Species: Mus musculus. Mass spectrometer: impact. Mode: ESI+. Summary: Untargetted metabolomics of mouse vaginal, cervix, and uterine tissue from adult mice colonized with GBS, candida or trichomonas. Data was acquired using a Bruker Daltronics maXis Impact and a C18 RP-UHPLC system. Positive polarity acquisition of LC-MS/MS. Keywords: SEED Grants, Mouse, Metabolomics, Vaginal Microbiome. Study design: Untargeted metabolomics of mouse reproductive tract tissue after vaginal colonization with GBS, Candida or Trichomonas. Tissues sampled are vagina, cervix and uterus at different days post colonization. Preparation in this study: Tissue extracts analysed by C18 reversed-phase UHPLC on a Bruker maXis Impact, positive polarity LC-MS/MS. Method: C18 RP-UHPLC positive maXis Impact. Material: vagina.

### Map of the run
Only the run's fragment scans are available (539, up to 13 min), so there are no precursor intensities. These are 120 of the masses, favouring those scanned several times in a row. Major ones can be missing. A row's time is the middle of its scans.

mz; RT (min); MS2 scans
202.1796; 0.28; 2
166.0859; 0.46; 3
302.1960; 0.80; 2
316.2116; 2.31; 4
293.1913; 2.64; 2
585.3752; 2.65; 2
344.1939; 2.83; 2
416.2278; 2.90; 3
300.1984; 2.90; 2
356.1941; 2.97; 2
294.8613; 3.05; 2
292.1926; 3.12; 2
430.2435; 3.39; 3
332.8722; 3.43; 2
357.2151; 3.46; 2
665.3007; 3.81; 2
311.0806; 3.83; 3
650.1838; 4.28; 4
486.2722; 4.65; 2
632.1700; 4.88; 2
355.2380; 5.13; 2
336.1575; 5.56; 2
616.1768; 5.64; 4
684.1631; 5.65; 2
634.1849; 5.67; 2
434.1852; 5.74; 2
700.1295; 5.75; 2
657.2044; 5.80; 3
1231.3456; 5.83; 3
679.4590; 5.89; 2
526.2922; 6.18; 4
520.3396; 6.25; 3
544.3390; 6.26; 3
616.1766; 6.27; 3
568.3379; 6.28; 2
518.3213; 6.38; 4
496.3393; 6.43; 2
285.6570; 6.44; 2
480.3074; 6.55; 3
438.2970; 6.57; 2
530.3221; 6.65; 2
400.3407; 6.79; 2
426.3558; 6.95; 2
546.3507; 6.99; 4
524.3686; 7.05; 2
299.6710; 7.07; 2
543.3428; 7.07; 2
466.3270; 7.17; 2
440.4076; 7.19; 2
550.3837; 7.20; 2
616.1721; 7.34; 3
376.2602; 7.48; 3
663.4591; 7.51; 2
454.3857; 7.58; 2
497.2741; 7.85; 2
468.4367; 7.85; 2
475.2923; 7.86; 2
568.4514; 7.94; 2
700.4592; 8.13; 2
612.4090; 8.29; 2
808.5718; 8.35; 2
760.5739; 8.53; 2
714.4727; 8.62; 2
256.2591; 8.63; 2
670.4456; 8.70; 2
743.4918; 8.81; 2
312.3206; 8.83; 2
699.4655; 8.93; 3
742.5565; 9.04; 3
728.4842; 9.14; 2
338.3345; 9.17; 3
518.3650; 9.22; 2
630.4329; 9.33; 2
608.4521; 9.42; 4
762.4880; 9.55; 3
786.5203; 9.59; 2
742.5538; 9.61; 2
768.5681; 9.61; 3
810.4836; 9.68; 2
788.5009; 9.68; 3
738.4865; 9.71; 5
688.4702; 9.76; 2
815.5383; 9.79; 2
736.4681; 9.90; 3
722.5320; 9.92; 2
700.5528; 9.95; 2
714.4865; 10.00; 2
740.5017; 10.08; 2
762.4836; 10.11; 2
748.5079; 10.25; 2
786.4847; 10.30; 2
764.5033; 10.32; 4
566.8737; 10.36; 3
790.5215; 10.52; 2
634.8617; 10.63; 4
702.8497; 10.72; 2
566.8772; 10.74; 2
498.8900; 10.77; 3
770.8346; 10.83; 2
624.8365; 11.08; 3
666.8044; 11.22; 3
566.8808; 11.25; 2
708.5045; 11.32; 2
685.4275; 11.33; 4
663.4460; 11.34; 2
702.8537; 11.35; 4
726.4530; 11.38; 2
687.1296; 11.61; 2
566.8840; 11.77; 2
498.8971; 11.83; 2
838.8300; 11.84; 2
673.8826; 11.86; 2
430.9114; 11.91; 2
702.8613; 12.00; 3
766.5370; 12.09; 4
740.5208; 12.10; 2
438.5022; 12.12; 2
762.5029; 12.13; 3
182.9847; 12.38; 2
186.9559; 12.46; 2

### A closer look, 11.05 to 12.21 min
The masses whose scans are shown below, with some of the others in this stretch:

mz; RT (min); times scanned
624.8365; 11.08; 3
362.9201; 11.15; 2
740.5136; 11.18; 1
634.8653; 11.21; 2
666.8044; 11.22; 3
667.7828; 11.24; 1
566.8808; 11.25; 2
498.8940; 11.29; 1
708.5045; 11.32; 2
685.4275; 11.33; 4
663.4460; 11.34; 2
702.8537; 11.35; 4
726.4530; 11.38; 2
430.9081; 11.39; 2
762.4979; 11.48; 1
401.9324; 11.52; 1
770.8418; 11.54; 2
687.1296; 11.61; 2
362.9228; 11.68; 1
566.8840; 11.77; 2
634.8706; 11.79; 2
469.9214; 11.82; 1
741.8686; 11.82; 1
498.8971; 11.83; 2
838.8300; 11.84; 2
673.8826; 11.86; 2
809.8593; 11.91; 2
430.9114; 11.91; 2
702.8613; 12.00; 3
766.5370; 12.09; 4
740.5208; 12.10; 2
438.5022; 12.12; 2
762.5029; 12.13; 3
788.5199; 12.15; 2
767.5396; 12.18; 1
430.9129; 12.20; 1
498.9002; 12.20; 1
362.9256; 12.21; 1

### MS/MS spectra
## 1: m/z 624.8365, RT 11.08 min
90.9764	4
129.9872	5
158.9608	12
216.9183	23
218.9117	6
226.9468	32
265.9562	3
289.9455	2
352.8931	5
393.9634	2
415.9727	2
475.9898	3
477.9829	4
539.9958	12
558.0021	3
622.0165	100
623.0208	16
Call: Reads as inorganic or metal-containing ion.

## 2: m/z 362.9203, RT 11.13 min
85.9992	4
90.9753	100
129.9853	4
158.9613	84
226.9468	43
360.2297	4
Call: Reads as inorganic or metal-containing ion.

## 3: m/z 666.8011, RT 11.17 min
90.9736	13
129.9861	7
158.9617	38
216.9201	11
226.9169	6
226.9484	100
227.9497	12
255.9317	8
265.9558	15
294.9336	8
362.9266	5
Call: Reads as inorganic or metal-containing ion.

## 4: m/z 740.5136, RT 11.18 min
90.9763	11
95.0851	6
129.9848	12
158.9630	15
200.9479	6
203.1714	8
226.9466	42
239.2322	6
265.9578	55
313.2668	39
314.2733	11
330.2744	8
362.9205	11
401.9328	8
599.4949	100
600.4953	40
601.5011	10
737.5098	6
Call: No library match. No confident formula. Neutral losses: C2H8NO4P to 599.4949. Small ions: 95.0851 C7H11+.

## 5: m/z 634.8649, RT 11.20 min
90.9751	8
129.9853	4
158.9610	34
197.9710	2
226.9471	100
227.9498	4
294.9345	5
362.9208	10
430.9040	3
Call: Reads as inorganic or metal-containing ion.

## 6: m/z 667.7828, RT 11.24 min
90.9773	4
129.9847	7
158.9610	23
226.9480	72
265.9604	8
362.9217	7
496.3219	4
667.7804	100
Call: Reads as inorganic or metal-containing ion.

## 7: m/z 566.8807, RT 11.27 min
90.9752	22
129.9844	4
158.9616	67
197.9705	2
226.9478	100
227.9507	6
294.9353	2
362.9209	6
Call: Reads as inorganic or metal-containing ion.

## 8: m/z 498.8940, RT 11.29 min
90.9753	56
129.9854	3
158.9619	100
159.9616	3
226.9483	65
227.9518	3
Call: Reads as inorganic or metal-containing ion.

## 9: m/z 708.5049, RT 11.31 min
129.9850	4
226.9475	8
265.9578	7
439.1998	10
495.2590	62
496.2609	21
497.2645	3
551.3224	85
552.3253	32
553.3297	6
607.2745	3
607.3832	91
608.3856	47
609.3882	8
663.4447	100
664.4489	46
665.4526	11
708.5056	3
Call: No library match. Formula candidates: C40H70NO9+ 0.31. Neutral losses: C2H7N to 663.4447.

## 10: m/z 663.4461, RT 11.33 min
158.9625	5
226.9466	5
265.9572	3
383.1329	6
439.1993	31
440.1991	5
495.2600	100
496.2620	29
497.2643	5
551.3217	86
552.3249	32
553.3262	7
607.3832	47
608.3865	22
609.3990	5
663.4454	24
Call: Best ion formula, uncertain: C42H64O4P+. This scan alone may not settle the call. Much of the strong signal is not assigned to this ion.

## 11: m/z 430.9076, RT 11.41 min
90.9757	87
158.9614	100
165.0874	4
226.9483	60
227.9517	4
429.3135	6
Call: Reads as inorganic or metal-containing ion.

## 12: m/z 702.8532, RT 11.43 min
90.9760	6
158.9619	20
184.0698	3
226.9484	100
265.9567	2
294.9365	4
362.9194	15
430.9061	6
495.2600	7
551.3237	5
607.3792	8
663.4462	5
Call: Reads as salt cluster ion (C7H14O21P2Na9+).

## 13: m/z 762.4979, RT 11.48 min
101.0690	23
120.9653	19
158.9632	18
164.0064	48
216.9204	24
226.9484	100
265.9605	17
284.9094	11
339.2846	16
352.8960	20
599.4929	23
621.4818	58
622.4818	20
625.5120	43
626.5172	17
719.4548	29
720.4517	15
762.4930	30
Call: Best ion formula, uncertain: C41H74NNaO8P+.
Peaks:
  762.4930 = C41H74NNaO8P+ (precursor)
  720.4517 = C38H68NNaO8P+ loss of C3H6
  719.4548 = C39H69NaO8P+ loss of C2H5N
  625.5120 = C39H70NaO4+
  621.4818 = C39H66NaO4+
  339.2846 = C19H40NaO3+
  164.0064 = C2H8NNaO4P+

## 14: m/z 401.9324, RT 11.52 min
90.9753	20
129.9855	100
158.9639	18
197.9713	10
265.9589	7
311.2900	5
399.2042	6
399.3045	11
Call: Reads as inorganic or metal-containing ion.

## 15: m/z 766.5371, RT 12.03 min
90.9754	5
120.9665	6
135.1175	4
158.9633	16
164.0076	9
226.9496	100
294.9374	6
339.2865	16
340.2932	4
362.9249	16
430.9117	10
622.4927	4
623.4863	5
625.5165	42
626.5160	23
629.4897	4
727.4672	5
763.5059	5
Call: Level 3: PE 38:5 | C43H76NO8P | [M+H]+.
Peaks:
  629.4897 = C36H70O6P+
  625.5165 = C41H69O4+
  622.4927 = C37H69NO4P+
  339.2865 = C21H39O3+
  135.1175 = C10H15+

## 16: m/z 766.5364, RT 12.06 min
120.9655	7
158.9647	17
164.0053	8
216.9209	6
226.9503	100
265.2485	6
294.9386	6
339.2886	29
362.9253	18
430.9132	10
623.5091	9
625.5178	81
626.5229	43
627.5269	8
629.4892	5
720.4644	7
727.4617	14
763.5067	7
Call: [M+H]+ of PE 38:5, C43H76NO8P (rule-based lipid annotation).
Peaks:
  629.4892 = C36H70O6P+
  626.5229 = C37H73NO4P+
  625.5178 = C41H69O4+
  339.2886 = C21H39O3+

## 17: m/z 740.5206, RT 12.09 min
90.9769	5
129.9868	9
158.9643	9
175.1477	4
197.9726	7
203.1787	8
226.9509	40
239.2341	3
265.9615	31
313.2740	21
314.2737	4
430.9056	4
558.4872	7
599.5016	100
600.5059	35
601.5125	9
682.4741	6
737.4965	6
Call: [M+H]+ of PE 36:4, C41H74NO8P (rule-based lipid annotation).
Peaks:
  682.4741 = C38H69NO7P+ loss of C3H6O
  599.5016 = C39H67O4+
  558.4872 = C36H64NO3+
  313.2740 = C19H37O3+
  203.1787 = C15H23+

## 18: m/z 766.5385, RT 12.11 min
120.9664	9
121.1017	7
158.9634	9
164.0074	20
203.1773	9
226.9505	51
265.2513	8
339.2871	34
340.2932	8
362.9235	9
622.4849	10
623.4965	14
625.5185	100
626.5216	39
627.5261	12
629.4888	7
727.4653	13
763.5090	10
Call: [M+H]+ of PE 38:5, C43H76NO8P (rule-based lipid annotation). Only the total of carbons and double bonds is known.
Peaks:
  629.4888 = C36H70O6P+
  625.5185 = C41H69O4+
  339.2871 = C21H39O3+
  265.2513 = C18H33O+
  203.1773 = C15H23+
  121.1017 = C9H13+

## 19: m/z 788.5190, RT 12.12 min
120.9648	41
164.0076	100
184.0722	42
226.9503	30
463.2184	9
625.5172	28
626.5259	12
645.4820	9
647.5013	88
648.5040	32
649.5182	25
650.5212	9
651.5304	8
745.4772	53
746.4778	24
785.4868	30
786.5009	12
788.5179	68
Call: Elutes with scan 15, and the two masses fit one molecule, C43H76NO8P, as [M+H]+ there and [M+Na]+ here. The ion is then C43H76NNaO8P+.
Peaks:
  788.5179 = C43H76NNaO8P+ (precursor)
  745.4772 = C41H71NaO8P+ loss of C2H5N
  651.5304 = C41H72NaO4+
  463.2184 = C23H37NaO6P+
  164.0076 = C2H8NNaO4P+

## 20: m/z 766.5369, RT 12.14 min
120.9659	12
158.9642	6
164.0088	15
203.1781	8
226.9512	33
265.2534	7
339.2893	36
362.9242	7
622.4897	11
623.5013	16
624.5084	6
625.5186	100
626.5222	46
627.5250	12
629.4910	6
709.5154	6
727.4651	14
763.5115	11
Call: PE 38:5, C43H76NO8P, [M+H]+; phosphatidylethanolamine by its class-specific fragments.
Peaks:
  709.5154 = C41H74O7P+ loss of C2H3NO
  629.4910 = C36H70O6P+
  625.5186 = C41H69O4+
  624.5084 = C37H71NO4P+
  339.2893 = C21H39O3+
  265.2534 = C18H33O+
  203.1781 = C15H23+
  164.0088 = C4H7NO4P+

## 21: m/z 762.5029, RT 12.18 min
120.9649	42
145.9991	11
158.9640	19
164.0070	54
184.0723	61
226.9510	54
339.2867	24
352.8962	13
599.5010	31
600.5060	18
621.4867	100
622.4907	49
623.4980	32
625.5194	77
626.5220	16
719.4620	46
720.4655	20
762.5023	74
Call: Comes out with scan 17, and the two masses fit one molecule, C41H74NO8P, as [M+H]+ there and [M+Na]+ here. That would make the ion C41H74NNaO8P+.
Peaks:
  762.5023 = C41H74NNaO8P+ (precursor)
  719.4620 = C39H69NaO8P+ loss of C2H5N
  164.0070 = C2H8NNaO4P+
  145.9991 = C4H5NO3P+

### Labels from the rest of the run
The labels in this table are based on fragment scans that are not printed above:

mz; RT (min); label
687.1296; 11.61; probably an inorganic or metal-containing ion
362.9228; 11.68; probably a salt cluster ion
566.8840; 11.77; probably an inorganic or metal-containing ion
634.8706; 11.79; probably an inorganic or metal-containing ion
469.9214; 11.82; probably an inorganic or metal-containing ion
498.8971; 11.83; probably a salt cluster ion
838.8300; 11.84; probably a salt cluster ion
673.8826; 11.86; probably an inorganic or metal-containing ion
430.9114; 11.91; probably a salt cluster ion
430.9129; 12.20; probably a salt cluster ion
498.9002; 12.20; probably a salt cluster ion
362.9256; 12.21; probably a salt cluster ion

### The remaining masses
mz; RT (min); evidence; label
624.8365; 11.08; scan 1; probably an inorganic or metal-containing ion
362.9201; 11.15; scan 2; probably an inorganic or metal-containing ion
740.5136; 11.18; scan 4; unassigned
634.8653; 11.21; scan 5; probably an inorganic or metal-containing ion
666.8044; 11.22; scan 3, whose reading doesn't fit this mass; unassigned
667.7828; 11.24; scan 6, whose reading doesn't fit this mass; unassigned
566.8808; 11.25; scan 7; probably an inorganic or metal-containing ion
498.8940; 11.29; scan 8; probably an inorganic or metal-containing ion
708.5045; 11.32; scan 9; unassigned
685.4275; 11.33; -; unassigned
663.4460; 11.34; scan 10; tentatively C42H64O4P+ (the spectrum may be mixed)
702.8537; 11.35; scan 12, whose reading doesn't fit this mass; unassigned
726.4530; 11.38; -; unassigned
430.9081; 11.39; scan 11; probably an inorganic or metal-containing ion
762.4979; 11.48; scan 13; tentatively C41H74NNaO8P+
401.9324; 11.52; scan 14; probably an inorganic or metal-containing ion
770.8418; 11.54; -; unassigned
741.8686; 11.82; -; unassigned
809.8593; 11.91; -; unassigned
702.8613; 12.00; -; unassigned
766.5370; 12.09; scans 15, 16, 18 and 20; PE 38:5, C43H76NO8P [M+H]+
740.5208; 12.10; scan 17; PE 36:4, C41H74NO8P [M+H]+
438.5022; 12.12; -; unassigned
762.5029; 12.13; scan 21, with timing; probably [M+Na]+ of the molecule that gives 740.5208 (PE 36:4)
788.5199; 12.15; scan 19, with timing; probably [M+Na]+ of the molecule that gives 766.5370 (PE 38:5)
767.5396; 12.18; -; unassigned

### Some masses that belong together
- At 12.09 min, 2 masses probably come from one molecule, PE 38:5 (C43H76NO8P): 766.5370 [M+H]+ and 788.5199 [M+Na]+.
- At 12.10 min, 2 masses probably come from one molecule, PE 36:4 (C41H74NO8P): 740.5208 [M+H]+ and 762.5029 [M+Na]+.